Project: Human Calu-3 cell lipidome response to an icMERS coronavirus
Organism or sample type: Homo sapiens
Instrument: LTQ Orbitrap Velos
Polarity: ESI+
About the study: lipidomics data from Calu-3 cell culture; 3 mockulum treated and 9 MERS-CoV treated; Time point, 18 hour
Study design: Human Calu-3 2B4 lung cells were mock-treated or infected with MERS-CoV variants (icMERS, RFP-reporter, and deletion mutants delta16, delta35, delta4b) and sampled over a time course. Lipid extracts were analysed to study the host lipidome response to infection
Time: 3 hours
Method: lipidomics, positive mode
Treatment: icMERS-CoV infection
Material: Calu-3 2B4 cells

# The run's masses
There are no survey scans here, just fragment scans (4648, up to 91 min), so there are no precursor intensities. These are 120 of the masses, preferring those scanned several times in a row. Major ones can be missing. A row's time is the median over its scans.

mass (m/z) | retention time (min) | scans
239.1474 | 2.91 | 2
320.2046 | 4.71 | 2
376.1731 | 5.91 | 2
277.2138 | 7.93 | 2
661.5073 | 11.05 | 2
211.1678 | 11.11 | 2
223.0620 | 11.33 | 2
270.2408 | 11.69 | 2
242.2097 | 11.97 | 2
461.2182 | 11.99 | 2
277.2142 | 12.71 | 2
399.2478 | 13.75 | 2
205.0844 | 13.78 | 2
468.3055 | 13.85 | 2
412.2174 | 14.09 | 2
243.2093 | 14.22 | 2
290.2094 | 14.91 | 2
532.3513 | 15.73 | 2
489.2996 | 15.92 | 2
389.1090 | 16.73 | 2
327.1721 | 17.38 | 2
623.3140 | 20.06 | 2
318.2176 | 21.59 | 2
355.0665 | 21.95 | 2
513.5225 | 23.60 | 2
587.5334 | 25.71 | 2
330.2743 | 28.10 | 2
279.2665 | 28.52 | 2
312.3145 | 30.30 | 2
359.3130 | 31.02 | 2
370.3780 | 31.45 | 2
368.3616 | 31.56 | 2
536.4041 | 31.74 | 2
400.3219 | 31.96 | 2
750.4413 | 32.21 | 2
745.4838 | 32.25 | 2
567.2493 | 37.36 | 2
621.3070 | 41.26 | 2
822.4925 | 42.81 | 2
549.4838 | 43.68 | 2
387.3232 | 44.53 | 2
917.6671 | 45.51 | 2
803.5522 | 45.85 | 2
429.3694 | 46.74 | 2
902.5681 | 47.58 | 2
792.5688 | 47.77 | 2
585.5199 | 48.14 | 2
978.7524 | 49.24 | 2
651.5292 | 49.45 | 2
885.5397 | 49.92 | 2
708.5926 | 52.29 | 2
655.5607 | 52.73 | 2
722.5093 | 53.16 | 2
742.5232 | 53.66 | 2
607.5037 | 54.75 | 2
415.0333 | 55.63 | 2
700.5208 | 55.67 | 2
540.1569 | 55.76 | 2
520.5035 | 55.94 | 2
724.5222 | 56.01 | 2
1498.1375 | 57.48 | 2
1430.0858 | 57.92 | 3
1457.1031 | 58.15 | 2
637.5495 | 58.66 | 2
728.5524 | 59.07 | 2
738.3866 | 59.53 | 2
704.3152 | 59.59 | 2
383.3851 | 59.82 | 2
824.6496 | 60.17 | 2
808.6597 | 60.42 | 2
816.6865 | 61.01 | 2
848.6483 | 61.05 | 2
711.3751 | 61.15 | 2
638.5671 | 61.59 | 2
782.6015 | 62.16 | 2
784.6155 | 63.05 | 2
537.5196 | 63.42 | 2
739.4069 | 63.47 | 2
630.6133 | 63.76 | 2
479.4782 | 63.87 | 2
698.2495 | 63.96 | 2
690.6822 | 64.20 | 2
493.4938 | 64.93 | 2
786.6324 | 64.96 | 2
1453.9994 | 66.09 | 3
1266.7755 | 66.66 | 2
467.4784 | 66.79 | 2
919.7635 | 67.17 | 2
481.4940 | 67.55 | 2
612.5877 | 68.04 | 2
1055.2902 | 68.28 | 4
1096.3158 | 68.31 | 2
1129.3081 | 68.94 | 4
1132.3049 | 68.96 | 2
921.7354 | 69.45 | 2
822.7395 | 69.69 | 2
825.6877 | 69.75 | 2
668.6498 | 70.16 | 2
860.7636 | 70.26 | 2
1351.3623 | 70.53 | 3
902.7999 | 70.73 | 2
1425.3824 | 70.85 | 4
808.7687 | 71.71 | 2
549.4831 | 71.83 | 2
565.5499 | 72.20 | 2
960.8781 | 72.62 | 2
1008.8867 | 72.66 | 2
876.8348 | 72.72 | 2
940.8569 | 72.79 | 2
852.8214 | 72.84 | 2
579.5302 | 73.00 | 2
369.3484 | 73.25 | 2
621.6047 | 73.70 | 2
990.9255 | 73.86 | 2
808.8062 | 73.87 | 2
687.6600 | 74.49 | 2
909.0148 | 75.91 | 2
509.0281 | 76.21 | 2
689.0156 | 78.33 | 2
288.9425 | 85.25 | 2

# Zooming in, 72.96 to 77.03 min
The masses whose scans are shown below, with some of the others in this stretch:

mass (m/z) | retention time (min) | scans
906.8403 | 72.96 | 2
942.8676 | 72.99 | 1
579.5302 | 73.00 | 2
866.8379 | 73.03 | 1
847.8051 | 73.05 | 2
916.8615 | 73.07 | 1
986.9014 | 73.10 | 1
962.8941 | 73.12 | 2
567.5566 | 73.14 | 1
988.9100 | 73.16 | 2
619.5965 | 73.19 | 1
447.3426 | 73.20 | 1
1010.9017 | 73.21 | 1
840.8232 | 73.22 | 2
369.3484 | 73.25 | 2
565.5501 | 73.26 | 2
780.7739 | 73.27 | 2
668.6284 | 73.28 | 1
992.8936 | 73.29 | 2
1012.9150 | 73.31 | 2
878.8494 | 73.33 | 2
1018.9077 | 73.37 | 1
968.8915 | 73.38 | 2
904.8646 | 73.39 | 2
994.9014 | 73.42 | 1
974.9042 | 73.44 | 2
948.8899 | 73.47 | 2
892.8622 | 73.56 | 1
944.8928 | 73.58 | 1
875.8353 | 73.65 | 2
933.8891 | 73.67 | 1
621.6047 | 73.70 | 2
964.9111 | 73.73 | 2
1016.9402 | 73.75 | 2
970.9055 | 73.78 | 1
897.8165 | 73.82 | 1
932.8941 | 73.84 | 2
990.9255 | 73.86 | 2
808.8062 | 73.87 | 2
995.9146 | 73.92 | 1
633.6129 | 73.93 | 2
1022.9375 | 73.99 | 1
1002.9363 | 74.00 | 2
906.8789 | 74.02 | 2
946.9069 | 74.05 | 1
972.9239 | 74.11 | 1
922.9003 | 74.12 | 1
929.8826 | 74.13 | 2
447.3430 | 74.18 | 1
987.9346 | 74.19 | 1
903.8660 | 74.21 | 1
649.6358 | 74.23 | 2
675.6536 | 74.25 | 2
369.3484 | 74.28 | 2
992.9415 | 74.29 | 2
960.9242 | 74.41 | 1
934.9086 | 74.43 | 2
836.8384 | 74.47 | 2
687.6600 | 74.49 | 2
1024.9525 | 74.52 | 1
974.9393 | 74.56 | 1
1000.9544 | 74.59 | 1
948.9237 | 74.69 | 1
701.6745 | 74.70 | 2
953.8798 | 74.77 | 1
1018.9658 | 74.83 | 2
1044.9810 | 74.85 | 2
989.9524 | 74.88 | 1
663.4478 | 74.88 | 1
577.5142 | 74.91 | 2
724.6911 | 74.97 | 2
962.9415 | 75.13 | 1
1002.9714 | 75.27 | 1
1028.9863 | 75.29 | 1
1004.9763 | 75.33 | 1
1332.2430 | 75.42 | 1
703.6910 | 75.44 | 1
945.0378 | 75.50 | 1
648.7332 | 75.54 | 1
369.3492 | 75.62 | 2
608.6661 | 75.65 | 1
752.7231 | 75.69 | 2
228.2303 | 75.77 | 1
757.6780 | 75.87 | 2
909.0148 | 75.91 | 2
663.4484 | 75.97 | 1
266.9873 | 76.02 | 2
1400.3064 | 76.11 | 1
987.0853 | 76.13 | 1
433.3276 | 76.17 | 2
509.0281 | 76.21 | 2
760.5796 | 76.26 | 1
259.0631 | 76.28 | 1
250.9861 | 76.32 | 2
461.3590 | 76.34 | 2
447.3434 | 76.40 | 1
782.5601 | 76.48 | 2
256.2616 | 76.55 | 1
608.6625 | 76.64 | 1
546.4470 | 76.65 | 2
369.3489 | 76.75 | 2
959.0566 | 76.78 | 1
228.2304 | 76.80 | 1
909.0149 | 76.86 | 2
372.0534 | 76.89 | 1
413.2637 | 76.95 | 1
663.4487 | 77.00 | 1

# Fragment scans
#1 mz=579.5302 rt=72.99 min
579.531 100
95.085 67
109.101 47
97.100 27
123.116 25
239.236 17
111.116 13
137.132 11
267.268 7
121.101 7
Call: Best ion formula, uncertain: C37H71O4+.
Annotated peaks:
  95.085 C7H11+
  97.100 C7H13+
  109.101 C8H13+
  111.116 C8H15+
  121.101 C9H13+
  123.116 C9H15+
  137.132 C10H17+
  239.236 C16H31O+
  267.268 C18H35O+
  579.531 C37H71O4+ precursor

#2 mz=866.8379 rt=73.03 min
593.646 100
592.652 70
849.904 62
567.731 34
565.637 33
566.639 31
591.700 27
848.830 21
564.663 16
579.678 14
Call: Best ion formula, uncertain: C55H110NO5+. The selected precursor is its M+2 isotope peak.

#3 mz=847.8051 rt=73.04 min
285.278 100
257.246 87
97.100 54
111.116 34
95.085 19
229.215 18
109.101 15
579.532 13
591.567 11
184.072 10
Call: Best ion formula, uncertain: C55H107O5+.
Annotated peaks:
  95.085 C7H11+
  97.100 C7H13+
  109.101 C8H13+
  111.116 C8H15+
  229.215 C14H29O2+
  257.246 C16H33O2+
  285.278 C18H37O2+
  579.532 C37H71O4+
  591.567 C39H75O3+

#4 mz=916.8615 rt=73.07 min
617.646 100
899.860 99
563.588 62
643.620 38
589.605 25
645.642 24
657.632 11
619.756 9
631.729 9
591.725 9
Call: Best ion formula, uncertain: C59H114NO5+. Confidence 0.78.
Candidates for C59H113NO5 [M+H]+, with the chance of each:
  CCCCCCCCC=CCCCCCCCC(=O)OCCCCCCC(O)(CCCCCCOC(=O)CCCCCCCC=CCCCCCCCC)CCCCN(CCC)CCC, p=0.22
  CCCCCCCCCCCCCCCCC=CC(O)C(CO)NC(=O)CCCCCCCCCC=CCCCCCCCCCCOC(=O)CCCCCCCCCCCCCCC, p=0.06
  CCCCCCCCCCCCCCCCCCC=CC(O)C(CO)NC(=O)CCCCCCCCCC=CCCCCCCCCOC(=O)CCCCCCCCCCCCCCC, p=0.06
  CCCCCCCCCCCCCCCCCC=CC(O)C(CO)NC(=O)CCCCCCCC=CCCCCCCCCCCCOC(=O)CCCCCCCCCCCCCCC, p=0.04
  CCCCCCCCCCCCCCCCCCCC=CC(O)C(CO)NC(=O)CCCCCCCC=CCCCCCCCCCOC(=O)CCCCCCCCCCCCCCC, p=0.04
  none of these, p=0.58
Annotated peaks:
  643.620 C40H83O5+
  899.860 C59H113NO4+•

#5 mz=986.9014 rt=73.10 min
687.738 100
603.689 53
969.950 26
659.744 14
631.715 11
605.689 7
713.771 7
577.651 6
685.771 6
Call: Best ion formula, uncertain: C63H120NO6+. A better scan would help confirm this.

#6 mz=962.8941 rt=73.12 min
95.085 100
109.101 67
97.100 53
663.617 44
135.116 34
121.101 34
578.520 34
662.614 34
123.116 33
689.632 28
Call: Best ion formula, uncertain: C61H118NO6+. The selected precursor is its M+2 isotope peak. Confidence 0.64.

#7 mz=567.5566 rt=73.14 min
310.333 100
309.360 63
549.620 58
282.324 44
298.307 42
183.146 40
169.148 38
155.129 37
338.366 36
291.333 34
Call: Best ion formula, uncertain: C39H71N2+. A better scan would help confirm this.

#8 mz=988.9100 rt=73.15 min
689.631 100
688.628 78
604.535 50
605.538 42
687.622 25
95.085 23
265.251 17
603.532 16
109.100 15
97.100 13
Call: Best ion formula, uncertain: C63H120NO6+. The selected precursor is its M+2 isotope peak.

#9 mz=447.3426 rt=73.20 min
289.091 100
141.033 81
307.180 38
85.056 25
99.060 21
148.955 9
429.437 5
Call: Best ion formula, uncertain: C28H47O4+. A better scan would help confirm this. Much of the strong signal is not assigned to this ion.

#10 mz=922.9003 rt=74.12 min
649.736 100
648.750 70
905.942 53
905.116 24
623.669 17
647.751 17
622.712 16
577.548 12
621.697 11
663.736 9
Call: Best ion formula, uncertain: C59H118NO5+. The selected precursor is its M+2 isotope peak.

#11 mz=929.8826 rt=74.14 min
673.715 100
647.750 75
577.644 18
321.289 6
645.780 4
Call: Best ion formula, uncertain: C61H117O5+. A better scan would help confirm this.

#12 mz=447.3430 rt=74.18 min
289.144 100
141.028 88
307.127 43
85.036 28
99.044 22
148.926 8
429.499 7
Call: Best ion formula, uncertain: C28H47O4+. A better scan would help confirm this. Much of the strong signal is not assigned to this ion.

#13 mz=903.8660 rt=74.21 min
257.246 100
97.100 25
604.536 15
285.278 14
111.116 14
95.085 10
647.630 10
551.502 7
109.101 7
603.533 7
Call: Best ion formula, uncertain: C59H115O5+.
Annotated peaks:
  95.085 C7H11+
  97.100 C7H13+
  109.101 C8H13+
  111.116 C8H15+
  257.246 C16H33O2+
  285.278 C18H37O2+
  551.502 C35H67O4+
  647.630 C43H83O3+

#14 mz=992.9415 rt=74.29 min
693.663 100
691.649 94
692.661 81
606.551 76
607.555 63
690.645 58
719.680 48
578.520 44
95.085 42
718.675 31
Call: Best ion formula, uncertain: C63H124NO6+. The selected precursor is its M+2 isotope peak.

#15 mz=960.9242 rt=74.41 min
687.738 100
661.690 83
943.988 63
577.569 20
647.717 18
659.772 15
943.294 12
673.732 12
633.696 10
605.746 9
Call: Best ion formula, uncertain: C62H122NO5+.

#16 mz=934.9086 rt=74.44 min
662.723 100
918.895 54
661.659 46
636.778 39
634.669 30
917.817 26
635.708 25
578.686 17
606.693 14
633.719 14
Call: Best ion formula, uncertain: C60H120NO5+. A better scan would help confirm this.

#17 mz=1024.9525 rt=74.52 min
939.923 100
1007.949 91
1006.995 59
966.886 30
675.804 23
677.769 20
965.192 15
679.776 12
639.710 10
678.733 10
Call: Best ion formula, uncertain: C67H126NO5+. A better scan would help confirm this.

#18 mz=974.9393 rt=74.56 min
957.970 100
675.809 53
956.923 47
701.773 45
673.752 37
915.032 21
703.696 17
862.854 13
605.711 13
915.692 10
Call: Best ion formula, uncertain: C63H124NO5+.

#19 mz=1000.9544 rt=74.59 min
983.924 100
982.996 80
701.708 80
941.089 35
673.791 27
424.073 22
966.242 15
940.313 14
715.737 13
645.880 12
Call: Best ion formula, uncertain: C65H126NO5+. A better scan would help confirm this.

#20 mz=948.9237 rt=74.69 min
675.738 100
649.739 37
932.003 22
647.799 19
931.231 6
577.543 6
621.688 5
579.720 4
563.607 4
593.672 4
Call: Best ion formula, uncertain: C61H122NO5+.

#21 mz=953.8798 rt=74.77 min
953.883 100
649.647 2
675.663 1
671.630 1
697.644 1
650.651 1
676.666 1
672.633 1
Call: Best ion formula, uncertain: C61H118NaO5+. Confidence 0.50.
Annotated peaks:
  649.647 C43H85O3+
  675.663 C45H87O3+
  697.644 C45H86NaO3+
  953.883 C61H118NaO5+ precursor

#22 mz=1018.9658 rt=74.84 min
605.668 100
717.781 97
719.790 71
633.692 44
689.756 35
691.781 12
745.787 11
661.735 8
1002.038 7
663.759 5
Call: Best ion formula, uncertain: C65H128NO6+. A better scan would help confirm this.

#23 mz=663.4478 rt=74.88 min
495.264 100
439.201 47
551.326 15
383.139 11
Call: [M+H]+ of C42H63O4P; probably Tris(2,4-di-tert-butylphenyl)phosphate, CC(C)(C)c1ccc(OP(=O)(Oc2ccc(C(C)(C)C)cc2C(C)(C)C)Oc2ccc(C(C)(C)C)cc2C(C)(C)C)c(C(C)(C)C)c1 or a near isomer. Confidence 0.83.
Candidates for C42H63O4P [M+H]+, with the chance of each:
  Tris(2,4-di-tert-butylphenyl)phosphate, CC(C)(C)c1ccc(OP(=O)(Oc2ccc(C(C)(C)C)cc2C(C)(C)C)Oc2ccc(C(C)(C)C)cc2C(C)(C)C)c(C(C)(C)C)c1, p=0.43
  tris(3,5-ditert-butylphenyl) phosphate, CC(C)(C)c1cc(OP(=O)(Oc2cc(C(C)(C)C)cc(C(C)(C)C)c2)Oc2cc(C(C)(C)C)cc(C(C)(C)C)c2)cc(C(C)(C)C)c1, p=0.03
  none of these, p=0.54
Annotated peaks:
  383.139 C22H24O4P+
  439.201 C26H32O4P+
  495.264 C30H40O4P+ (loss of C12H24)
  551.326 C34H48O4P+ (loss of C8H16)

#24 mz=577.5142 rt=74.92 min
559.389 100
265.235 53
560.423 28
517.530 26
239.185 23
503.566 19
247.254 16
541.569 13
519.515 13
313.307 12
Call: Ion formula C37H69O4+; adduct and structure open. A better scan would help confirm this.

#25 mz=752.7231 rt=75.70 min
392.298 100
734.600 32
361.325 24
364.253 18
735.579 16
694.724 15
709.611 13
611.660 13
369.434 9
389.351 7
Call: Ion formula C51H94NO2+; adduct and structure open. A better scan would help confirm this.

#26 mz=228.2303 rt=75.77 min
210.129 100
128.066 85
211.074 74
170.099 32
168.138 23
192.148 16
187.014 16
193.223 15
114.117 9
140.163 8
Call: Best ion formula, uncertain: C14H30NO+. Much of the strong signal is not assigned to this ion.

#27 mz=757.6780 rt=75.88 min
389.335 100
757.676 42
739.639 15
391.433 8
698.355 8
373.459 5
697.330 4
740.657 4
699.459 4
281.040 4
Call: Best ion formula, uncertain: C51H90NaO2+. A better scan would help confirm this. Much of the strong signal is not assigned to this ion.

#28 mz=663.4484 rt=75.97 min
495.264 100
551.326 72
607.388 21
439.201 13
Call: [M+H]+ of C42H63O4P; best candidate, uncertain: Tris(2,4-di-tert-butylphenyl)phosphate, CC(C)(C)c1ccc(OP(=O)(Oc2ccc(C(C)(C)C)cc2C(C)(C)C)Oc2ccc(C(C)(C)C)cc2C(C)(C)C)c(C(C)(C)C)c1. Confidence 0.54.
Candidates for C42H63O4P [M+H]+, with the chance of each:
  Tris(2,4-di-tert-butylphenyl)phosphate, CC(C)(C)c1ccc(OP(=O)(Oc2ccc(C(C)(C)C)cc2C(C)(C)C)Oc2ccc(C(C)(C)C)cc2C(C)(C)C)c(C(C)(C)C)c1, p=0.54
  tris(3,5-ditert-butylphenyl) phosphate, CC(C)(C)c1cc(OP(=O)(Oc2cc(C(C)(C)C)cc(C(C)(C)C)c2)Oc2cc(C(C)(C)C)cc(C(C)(C)C)c2)cc(C(C)(C)C)c1, p=0.04
  none of these, p=0.42
Annotated peaks:
  439.201 C26H32O4P+
  495.264 C30H40O4P+ (loss of C12H24)
  551.326 C34H48O4P+ (loss of C8H16)
  607.388 C38H56O4P+ (loss of C4H8)

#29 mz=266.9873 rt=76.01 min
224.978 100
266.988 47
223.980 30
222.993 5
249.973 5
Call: Reads as inorganic or metal-containing ion. Confidence 0.80.

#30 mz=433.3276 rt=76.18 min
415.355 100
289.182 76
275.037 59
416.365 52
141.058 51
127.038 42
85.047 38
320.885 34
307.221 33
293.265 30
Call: Best ion formula, uncertain: C27H45O4+. Much of the strong signal is not assigned to this ion.

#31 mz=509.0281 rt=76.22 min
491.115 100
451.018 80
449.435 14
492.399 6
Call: Reads as inorganic or metal-containing ion. A better scan would help confirm this. Confidence 0.78.

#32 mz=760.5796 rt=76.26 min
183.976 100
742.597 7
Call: Best ion formula, uncertain: C42H83NO8P+. A better scan would help confirm this. Confidence 0.89.

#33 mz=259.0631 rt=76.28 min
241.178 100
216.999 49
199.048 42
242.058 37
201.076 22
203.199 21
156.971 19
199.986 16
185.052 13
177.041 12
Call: Unknown.

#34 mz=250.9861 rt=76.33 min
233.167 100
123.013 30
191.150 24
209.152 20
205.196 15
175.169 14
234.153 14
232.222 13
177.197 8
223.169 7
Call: Reads as inorganic or metal-containing ion. A better scan would help confirm this. Confidence 0.78.

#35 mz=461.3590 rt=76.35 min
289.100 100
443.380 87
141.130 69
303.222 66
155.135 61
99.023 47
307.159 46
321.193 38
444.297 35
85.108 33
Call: Best ion formula, uncertain: C29H49O4+. A better scan would help confirm this. Much of the strong signal is not assigned to this ion.

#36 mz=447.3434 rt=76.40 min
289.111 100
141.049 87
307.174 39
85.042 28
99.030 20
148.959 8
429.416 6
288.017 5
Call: Best ion formula, uncertain: C28H47O4+. A better scan would help confirm this. Much of the strong signal is not assigned to this ion.

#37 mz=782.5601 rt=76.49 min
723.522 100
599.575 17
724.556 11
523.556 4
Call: Ion formula C42H82NNaO8P+; adduct and structure open. This ion alone may not settle the call.

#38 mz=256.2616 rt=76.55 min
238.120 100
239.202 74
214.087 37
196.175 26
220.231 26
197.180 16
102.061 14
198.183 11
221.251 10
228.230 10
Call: Best ion formula, uncertain: C16H34NO+. Much of the strong signal is not assigned to this ion.

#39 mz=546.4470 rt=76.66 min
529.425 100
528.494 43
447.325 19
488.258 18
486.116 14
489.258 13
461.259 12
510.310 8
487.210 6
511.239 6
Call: Best ion formula, uncertain: C34H60NO4+.

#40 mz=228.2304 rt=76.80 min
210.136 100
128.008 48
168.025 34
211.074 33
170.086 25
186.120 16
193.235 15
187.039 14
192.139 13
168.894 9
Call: Best ion formula, uncertain: C14H30NO+. A better scan would help confirm this. Much of the strong signal is not assigned to this ion.

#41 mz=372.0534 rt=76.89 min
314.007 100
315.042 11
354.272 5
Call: Reads as inorganic or metal-containing ion. A better scan would help confirm this. Confidence 0.78.

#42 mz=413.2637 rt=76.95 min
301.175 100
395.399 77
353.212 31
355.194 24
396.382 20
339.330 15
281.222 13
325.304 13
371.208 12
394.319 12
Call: Best ion formula, uncertain: C24H38NaO4+.

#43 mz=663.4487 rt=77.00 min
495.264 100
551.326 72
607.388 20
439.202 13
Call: [M+H]+ of C42H63O4P; best candidate, uncertain: Tris(2,4-di-tert-butylphenyl)phosphate, CC(C)(C)c1ccc(OP(=O)(Oc2ccc(C(C)(C)C)cc2C(C)(C)C)Oc2ccc(C(C)(C)C)cc2C(C)(C)C)c(C(C)(C)C)c1. Confidence 0.54. Class: Organic phosphoric acids and derivatives.
Candidates for C42H63O4P [M+H]+, with the chance of each:
  Tris(2,4-di-tert-butylphenyl)phosphate, CC(C)(C)c1ccc(OP(=O)(Oc2ccc(C(C)(C)C)cc2C(C)(C)C)Oc2ccc(C(C)(C)C)cc2C(C)(C)C)c(C(C)(C)C)c1, p=0.54
  tris(3,5-ditert-butylphenyl) phosphate, CC(C)(C)c1cc(OP(=O)(Oc2cc(C(C)(C)C)cc(C(C)(C)C)c2)Oc2cc(C(C)(C)C)cc(C(C)(C)C)c2)cc(C(C)(C)C)c1, p=0.04
  none of these, p=0.42
Annotated peaks:
  439.202 C26H32O4P+
  495.264 C30H40O4P+ (loss of C12H24)
  551.326 C34H48O4P+ (loss of C8H16)
  607.388 C38H56O4P+ (loss of C4H8)

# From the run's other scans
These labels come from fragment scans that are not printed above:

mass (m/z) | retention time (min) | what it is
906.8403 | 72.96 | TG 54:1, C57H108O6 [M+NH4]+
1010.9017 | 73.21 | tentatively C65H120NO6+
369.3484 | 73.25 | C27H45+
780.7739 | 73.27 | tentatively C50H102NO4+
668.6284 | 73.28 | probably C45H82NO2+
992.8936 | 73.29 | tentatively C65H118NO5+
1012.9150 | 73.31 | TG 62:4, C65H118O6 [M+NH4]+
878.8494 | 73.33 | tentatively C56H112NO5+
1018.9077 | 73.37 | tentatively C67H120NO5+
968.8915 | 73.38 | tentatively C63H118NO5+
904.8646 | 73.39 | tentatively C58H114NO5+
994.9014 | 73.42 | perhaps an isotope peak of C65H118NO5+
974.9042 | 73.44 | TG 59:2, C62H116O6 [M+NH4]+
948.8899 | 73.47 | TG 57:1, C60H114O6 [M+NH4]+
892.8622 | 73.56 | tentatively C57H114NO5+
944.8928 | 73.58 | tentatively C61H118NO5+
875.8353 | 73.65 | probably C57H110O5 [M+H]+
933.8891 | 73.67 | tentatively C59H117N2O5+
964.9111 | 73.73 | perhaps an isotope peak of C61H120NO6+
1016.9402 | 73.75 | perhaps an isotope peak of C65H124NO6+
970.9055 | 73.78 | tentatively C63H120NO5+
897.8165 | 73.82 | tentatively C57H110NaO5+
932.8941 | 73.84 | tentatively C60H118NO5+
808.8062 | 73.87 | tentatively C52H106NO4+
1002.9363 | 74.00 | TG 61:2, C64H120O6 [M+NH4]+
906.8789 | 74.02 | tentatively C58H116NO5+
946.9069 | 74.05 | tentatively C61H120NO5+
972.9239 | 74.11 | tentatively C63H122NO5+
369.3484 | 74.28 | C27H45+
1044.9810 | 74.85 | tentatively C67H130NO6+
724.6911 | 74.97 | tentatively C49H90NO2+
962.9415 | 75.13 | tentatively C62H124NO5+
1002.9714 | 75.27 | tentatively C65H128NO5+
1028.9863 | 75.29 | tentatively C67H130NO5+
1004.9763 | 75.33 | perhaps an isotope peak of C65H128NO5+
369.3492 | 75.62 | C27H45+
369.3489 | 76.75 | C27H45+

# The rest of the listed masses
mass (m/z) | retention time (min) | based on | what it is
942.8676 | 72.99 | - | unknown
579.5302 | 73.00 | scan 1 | tentatively C37H71O4+
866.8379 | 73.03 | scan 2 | perhaps an isotope peak of C55H110NO5+
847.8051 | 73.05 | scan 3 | tentatively C55H107O5+
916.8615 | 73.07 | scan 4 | tentatively C59H114NO5+
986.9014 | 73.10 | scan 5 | tentatively C63H120NO6+
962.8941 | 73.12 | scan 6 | perhaps an isotope peak of C61H118NO6+
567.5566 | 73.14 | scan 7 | tentatively C39H71N2+
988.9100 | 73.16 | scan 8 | perhaps an isotope peak of C63H120NO6+
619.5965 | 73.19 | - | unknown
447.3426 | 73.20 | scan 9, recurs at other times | tentatively C28H47O4+ (the spectrum may be mixed) (perhaps background, or a peak's tail)
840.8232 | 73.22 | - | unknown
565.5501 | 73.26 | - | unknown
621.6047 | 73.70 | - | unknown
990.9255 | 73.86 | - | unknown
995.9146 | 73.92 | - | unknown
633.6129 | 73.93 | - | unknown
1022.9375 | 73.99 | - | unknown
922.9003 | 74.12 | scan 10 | perhaps an isotope peak of C59H118NO5+
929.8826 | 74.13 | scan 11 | tentatively C61H117O5+
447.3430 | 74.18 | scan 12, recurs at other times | tentatively C28H47O4+ (the spectrum may be mixed) (perhaps background, or a peak's tail)
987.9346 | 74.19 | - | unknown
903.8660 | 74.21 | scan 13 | tentatively C59H115O5+
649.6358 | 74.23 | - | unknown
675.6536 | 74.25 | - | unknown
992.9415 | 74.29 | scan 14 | perhaps an isotope peak of C63H124NO6+
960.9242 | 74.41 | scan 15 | tentatively C62H122NO5+
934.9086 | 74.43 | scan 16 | tentatively C60H120NO5+
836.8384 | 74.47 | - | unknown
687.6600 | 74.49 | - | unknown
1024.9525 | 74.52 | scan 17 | tentatively C67H126NO5+
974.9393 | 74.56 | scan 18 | tentatively C63H124NO5+
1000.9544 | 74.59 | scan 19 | tentatively C65H126NO5+
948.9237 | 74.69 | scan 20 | tentatively C61H122NO5+
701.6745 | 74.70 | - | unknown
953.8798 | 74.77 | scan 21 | tentatively C61H118NaO5+
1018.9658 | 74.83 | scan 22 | tentatively C65H128NO6+
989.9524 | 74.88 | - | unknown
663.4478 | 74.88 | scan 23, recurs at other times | likely Tris(2,4-di-tert-butylphenyl)phosphate or an isomer, C42H63O4P [M+H]+, usually a lab contaminant (perhaps background, or a peak's tail)
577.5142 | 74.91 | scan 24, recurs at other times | probably C37H69O4+ (perhaps background, or a peak's tail)
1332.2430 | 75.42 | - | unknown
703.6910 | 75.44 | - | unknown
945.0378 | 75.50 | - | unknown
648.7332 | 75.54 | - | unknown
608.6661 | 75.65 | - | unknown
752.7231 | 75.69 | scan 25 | probably C51H94NO2+
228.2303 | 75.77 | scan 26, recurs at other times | tentatively C14H30NO+ (the spectrum may be mixed) (perhaps background, or a peak's tail)
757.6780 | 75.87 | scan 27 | tentatively C51H90NaO2+ (the spectrum may be mixed)
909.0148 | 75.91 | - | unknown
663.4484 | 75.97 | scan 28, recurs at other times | tentatively Tris(2,4-di-tert-butylphenyl)phosphate, C42H63O4P [M+H]+, usually a lab contaminant (perhaps background, or a peak's tail)
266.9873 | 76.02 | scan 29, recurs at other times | probably an inorganic or metal-containing ion (perhaps background, or a peak's tail)
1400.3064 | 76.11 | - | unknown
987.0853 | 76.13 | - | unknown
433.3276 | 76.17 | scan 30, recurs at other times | tentatively C27H45O4+ (the spectrum may be mixed) (perhaps background, or a peak's tail)
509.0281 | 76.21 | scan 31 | probably an inorganic or metal-containing ion
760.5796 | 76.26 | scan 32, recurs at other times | tentatively C42H83NO8P+ (perhaps background, or a peak's tail)
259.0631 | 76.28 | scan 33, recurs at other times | unknown (perhaps background, or a peak's tail)
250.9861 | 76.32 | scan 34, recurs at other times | probably an inorganic or metal-containing ion (perhaps background, or a peak's tail)
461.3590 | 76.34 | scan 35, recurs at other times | tentatively C29H49O4+ (the spectrum may be mixed) (perhaps background, or a peak's tail)
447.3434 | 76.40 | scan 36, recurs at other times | tentatively C28H47O4+ (the spectrum may be mixed) (perhaps background, or a peak's tail)
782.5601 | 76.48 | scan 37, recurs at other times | probably C42H82NNaO8P+ (perhaps background, or a peak's tail)
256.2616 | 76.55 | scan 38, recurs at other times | tentatively C16H34NO+ (the spectrum may be mixed) (perhaps background, or a peak's tail)
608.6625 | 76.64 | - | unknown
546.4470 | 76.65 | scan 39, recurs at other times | tentatively C34H60NO4+ (perhaps background, or a peak's tail)
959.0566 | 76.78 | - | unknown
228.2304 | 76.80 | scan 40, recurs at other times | tentatively C14H30NO+ (the spectrum may be mixed) (perhaps background, or a peak's tail)
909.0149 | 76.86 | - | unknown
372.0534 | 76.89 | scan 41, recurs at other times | probably an inorganic or metal-containing ion (perhaps background, or a peak's tail)
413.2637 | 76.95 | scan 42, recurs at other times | tentatively C24H38NaO4+ (perhaps background, or a peak's tail)
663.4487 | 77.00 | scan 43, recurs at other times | tentatively Tris(2,4-di-tert-butylphenyl)phosphate, C42H63O4P [M+H]+, usually a lab contaminant (perhaps background, or a peak's tail)